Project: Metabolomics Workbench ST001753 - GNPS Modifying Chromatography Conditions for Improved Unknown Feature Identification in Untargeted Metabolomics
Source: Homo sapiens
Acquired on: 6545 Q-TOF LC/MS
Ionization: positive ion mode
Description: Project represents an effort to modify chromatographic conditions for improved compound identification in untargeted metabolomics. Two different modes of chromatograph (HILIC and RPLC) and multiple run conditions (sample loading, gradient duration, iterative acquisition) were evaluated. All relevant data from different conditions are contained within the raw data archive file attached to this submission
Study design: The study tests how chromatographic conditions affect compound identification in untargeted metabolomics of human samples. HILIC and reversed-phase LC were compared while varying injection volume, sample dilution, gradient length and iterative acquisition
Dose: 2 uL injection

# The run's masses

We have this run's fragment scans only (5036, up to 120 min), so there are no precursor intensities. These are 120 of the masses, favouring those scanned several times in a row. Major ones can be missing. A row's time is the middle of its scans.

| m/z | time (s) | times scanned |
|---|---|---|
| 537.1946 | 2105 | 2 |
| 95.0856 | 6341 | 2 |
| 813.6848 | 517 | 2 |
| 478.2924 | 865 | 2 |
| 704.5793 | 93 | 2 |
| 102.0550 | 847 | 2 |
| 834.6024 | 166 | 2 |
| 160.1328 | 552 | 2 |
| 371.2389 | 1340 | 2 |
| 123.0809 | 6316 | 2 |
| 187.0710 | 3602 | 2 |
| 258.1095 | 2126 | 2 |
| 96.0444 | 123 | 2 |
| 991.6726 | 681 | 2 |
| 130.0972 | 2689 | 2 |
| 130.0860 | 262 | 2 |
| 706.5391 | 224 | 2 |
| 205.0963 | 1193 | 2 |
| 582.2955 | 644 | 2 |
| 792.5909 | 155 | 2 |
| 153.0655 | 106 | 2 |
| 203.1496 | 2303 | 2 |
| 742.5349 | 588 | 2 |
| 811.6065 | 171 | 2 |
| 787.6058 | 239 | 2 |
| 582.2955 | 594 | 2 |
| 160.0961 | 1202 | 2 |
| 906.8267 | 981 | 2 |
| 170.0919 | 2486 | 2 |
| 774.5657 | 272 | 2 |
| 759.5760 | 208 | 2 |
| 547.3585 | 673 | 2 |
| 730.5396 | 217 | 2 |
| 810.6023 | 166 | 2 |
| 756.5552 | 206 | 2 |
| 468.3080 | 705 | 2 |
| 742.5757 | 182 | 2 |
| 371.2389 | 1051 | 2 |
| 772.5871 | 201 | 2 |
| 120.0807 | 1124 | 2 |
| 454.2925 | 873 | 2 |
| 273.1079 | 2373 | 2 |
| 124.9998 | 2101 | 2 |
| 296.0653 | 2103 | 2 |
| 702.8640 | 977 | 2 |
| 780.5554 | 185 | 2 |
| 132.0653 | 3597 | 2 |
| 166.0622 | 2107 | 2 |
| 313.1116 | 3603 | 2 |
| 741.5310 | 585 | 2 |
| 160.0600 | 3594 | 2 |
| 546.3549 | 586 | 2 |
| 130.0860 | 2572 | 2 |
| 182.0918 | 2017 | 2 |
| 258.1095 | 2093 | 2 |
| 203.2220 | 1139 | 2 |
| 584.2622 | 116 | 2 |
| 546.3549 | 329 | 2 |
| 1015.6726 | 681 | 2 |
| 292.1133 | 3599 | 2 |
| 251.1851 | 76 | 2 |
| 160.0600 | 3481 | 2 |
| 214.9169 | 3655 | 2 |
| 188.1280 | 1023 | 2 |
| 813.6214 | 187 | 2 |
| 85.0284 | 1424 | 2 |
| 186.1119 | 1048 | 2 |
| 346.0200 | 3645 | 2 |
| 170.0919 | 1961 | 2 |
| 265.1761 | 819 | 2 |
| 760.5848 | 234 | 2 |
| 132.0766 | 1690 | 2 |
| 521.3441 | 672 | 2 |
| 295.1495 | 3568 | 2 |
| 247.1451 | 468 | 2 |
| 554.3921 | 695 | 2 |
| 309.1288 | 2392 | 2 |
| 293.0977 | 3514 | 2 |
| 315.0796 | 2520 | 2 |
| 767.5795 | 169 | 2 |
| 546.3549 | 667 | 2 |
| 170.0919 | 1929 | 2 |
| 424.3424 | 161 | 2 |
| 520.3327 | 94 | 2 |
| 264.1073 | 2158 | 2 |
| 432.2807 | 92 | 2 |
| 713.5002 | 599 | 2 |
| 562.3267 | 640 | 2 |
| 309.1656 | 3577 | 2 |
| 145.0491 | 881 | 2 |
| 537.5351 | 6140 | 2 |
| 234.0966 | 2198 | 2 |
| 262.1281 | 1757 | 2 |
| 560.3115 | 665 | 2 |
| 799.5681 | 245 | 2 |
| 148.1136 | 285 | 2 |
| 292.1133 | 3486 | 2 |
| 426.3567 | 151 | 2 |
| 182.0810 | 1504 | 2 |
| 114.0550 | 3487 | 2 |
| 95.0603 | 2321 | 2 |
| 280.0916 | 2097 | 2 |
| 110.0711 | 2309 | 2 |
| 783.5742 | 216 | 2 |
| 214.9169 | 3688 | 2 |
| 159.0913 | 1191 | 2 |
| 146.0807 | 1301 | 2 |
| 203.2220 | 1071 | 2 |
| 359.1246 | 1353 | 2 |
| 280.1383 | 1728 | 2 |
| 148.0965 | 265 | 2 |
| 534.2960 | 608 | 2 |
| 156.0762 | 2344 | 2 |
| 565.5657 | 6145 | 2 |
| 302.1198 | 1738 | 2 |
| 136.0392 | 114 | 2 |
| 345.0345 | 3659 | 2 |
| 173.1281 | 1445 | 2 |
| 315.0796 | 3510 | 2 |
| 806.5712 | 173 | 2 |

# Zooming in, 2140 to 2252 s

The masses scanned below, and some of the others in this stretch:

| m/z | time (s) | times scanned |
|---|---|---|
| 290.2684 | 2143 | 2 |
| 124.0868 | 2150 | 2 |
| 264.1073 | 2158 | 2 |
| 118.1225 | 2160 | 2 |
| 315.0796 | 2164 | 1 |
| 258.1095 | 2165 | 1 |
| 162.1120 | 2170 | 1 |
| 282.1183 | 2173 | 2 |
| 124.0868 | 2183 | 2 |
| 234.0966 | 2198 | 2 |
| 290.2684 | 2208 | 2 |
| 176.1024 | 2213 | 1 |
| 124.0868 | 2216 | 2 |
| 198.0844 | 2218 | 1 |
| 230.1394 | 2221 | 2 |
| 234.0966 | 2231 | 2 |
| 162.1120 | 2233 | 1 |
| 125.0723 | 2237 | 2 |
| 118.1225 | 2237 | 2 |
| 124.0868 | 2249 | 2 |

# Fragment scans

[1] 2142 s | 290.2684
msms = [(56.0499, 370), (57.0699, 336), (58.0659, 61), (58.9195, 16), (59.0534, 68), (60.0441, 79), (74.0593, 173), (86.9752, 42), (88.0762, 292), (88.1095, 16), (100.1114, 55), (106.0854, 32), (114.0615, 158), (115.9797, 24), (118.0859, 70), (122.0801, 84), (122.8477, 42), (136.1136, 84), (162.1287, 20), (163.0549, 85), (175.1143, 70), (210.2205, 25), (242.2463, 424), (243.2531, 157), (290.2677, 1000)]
Ion formula C16H36NO3+; adduct and structure open. Confidence 0.99. Likely class: Organonitrogen compounds.
Annotated peaks: 56.0499 C3H6N+; 57.0699 C4H9+; 58.0659 C3H8N+; 60.0441 C2H6NO+; 74.0593 C3H8NO+; 88.0762 C4H10NO+; 100.1114 C6H14N+; 106.0854 C4H12NO2+; 118.0859 C5H12NO2+; 122.0801 C4H12NO3+; 210.2205 C14H28N+; 242.2463 C15H32NO+; 290.2677 C16H36NO3+ (precursor)
Structure candidates for C16H35NO3 [M+H]+, most likely first: N,N-bis(2-hydroxyethyl)dodecan-1-amine oxide, CCCCCCCCCCCC[N+]([O-])(CCO)CCO 0.52; not listed 0.48

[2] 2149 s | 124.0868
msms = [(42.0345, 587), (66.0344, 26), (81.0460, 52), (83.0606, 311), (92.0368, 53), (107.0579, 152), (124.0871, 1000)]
Ion formula C6H10N3+; adduct and structure open. Confidence 1.00.
Annotated peaks: 42.0345 C2H4N+; 66.0344 C4H4N+; 83.0606 C4H7N2+; 124.0871 C6H10N3+ (precursor)

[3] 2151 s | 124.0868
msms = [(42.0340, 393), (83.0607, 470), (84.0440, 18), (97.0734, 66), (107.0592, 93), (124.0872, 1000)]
Ion formula C6H10N3+; adduct and structure open. Confidence 1.00.
Annotated peaks: 42.0340 C2H4N+; 83.0607 C4H7N2+; 107.0592 C6H7N2+; 124.0872 C6H10N3+ (precursor)

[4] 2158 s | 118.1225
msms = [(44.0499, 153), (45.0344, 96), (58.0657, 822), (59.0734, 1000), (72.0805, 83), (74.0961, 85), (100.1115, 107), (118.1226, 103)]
Ion formula C6H16NO+; adduct and structure open. Confidence 1.00. Likely class: Organonitrogen compounds.
Annotated peaks: 44.0499 C2H6N+; 45.0344 C2H5O+; 58.0657 C3H8N+; 72.0805 C4H10N+; 74.0961 C4H12N+; 100.1115 C6H14N+; 118.1226 C6H16NO+ (precursor)

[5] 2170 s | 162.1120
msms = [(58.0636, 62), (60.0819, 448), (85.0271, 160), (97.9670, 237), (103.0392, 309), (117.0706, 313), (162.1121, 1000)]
Ion formula C7H16NO3+; adduct and structure open.

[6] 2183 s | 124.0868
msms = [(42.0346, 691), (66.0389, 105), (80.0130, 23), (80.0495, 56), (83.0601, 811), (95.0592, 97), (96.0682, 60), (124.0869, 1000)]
Ion formula C6H10N3+; adduct and structure open. Confidence 1.00.
Annotated peaks: 42.0346 C2H4N+; 80.0495 C5H6N+; 83.0601 C4H7N2+; 95.0592 C5H7N2+; 124.0869 C6H10N3+ (precursor)

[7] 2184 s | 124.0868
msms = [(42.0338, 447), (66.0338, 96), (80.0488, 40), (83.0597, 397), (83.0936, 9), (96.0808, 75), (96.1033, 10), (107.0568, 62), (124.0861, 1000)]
Ion formula C6H10N3+; adduct and structure open. Confidence 1.00.
Annotated peaks: 42.0338 C2H4N+; 66.0338 C4H4N+; 80.0488 C5H6N+; 83.0597 C4H7N2+; 124.0861 C6H10N3+ (precursor)

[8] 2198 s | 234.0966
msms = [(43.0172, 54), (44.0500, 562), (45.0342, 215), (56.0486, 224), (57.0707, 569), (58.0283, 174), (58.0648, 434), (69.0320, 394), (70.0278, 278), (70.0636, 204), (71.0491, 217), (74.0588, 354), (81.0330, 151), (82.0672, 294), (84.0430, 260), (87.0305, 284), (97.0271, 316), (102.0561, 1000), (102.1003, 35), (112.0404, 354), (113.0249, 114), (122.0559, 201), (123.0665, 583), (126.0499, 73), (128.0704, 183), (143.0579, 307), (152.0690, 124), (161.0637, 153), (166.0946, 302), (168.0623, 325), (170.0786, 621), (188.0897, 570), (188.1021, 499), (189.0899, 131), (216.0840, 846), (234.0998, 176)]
Best ion formula, uncertain: C9H16NO6+.

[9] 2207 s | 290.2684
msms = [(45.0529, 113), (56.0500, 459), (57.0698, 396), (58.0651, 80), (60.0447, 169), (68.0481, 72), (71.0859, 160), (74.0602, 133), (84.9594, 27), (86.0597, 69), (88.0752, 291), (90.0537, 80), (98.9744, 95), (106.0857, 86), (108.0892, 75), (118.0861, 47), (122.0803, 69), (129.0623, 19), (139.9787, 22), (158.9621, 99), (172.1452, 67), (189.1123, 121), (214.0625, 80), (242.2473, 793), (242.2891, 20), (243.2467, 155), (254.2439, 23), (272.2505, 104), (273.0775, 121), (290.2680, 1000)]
Ion formula C16H36NO3+; adduct and structure open. Confidence 0.99. Likely class: Organonitrogen compounds.
Annotated peaks: 56.0500 C3H6N+; 57.0698 C4H9+; 58.0651 C3H8N+; 60.0447 C2H6NO+; 71.0859 C5H11+; 74.0602 C3H8NO+; 86.0597 C4H8NO+; 88.0752 C4H10NO+; 106.0857 C4H12NO2+; 118.0861 C5H12NO2+; 122.0803 C4H12NO3+; 242.2473 C15H32NO+; 290.2680 C16H36NO3+ (precursor)
Structure candidates for C16H35NO3 [M+H]+, most likely first: N,N-bis(2-hydroxyethyl)dodecan-1-amine oxide, CCCCCCCCCCCC[N+]([O-])(CCO)CCO 0.52; not listed 0.48

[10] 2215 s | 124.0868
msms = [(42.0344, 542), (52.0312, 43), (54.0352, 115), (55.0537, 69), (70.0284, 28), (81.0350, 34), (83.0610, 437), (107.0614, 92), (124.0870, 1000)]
Ion formula C6H10N3+; adduct and structure open. Confidence 0.98.
Annotated peaks: 42.0344 C2H4N+; 55.0537 C4H7+; 83.0610 C4H7N2+; 124.0870 C6H10N3+ (precursor)

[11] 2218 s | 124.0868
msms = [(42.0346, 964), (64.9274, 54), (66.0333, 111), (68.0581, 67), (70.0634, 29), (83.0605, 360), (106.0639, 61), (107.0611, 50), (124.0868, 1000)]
Ion formula C6H10N3+; adduct and structure open. Confidence 0.98.
Annotated peaks: 42.0346 C2H4N+; 66.0333 C4H4N+; 83.0605 C4H7N2+; 107.0611 C6H7N2+; 124.0868 C6H10N3+ (precursor)

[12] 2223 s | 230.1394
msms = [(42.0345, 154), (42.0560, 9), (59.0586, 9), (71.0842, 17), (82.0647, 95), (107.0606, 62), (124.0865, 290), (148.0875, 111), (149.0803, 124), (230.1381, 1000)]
Ion formula C12H16N5+; adduct and structure open. Confidence 0.94. Likely class: Diazines.
Annotated peaks: 42.0345 C2H4N+; 82.0647 C5H8N+; 107.0606 C6H7N2+; 124.0865 C6H10N3+; 148.0875 C8H10N3+; 230.1381 C12H16N5+ (precursor)

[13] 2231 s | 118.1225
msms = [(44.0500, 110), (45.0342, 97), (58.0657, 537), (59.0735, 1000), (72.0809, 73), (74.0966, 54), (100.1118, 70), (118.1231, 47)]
Ion formula C6H16NO+; adduct and structure open. Confidence 1.00. Likely class: Organonitrogen compounds.
Annotated peaks: 44.0500 C2H6N+; 45.0342 C2H5O+; 58.0657 C3H8N+; 72.0809 C4H10N+; 74.0966 C4H12N+; 100.1118 C6H14N+; 118.1231 C6H16NO+ (precursor)

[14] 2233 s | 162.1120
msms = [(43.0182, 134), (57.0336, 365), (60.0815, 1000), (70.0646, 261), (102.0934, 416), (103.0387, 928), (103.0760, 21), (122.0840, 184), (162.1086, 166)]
Ion formula C7H16NO3+; adduct and structure open. Confidence 1.00.
Annotated peaks: 43.0182 C2H3O+; 57.0336 C3H5O+; 60.0815 C3H10N+; 70.0646 C4H8N+; 103.0387 C4H7O3+

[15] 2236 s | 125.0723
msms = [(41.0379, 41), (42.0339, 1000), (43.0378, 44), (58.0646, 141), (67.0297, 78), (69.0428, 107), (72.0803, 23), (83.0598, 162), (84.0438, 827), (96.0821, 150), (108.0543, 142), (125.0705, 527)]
Ion formula C6H9N2O+; adduct and structure open. Confidence 0.91.
Annotated peaks: 41.0379 C3H5+; 42.0339 C2H4N+; 58.0646 C3H8N+; 67.0297 C3H3N2+; 83.0598 C4H7N2+; 84.0438 C4H6NO+; 125.0705 C6H9N2O+ (precursor)

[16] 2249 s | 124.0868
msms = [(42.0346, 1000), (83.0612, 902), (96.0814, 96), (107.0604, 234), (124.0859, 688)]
Ion formula C6H10N3+; adduct and structure open. Confidence 1.00.
Annotated peaks: 42.0346 C2H4N+; 107.0604 C6H7N2+; 124.0859 C6H10N3+ (precursor)

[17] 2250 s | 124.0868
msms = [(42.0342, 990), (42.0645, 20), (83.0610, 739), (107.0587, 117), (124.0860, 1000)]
Ion formula C6H10N3+; adduct and structure open. Confidence 1.00.
Annotated peaks: 42.0342 C2H4N+; 83.0610 C4H7N2+; 124.0860 C6H10N3+ (precursor)

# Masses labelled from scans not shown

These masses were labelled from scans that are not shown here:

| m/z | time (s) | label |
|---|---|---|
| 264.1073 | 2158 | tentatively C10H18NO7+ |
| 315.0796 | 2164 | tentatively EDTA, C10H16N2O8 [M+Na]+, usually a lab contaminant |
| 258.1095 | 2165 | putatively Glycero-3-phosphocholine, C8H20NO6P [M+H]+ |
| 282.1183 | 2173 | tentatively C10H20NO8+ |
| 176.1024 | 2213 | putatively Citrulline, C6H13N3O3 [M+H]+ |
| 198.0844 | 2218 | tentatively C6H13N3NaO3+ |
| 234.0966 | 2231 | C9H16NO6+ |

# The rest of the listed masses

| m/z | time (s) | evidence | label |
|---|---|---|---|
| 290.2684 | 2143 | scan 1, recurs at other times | C16H36NO3+ (perhaps background, or a peak's tail) |
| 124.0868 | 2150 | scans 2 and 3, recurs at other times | C6H10N3+ (perhaps background, or a peak's tail) |
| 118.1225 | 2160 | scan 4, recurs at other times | C6H16NO+ (perhaps background, or a peak's tail) |
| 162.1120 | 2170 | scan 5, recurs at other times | probably C7H16NO3+ (perhaps background, or a peak's tail) |
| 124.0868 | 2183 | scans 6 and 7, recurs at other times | C6H10N3+ (perhaps background, or a peak's tail) |
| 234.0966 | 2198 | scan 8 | tentatively C9H16NO6+ |
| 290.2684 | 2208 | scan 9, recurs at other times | C16H36NO3+ (perhaps background, or a peak's tail) |
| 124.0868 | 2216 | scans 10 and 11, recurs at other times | C6H10N3+ (perhaps background, or a peak's tail) |
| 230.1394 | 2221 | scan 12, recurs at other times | C12H16N5+ (perhaps background, or a peak's tail) |
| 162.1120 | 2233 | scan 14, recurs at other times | C7H16NO3+ (perhaps background, or a peak's tail) |
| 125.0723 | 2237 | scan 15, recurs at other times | C6H9N2O+ (perhaps background, or a peak's tail) |
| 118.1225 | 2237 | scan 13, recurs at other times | C6H16NO+ (perhaps background, or a peak's tail) |
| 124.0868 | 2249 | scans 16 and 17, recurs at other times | C6H10N3+ (perhaps background, or a peak's tail) |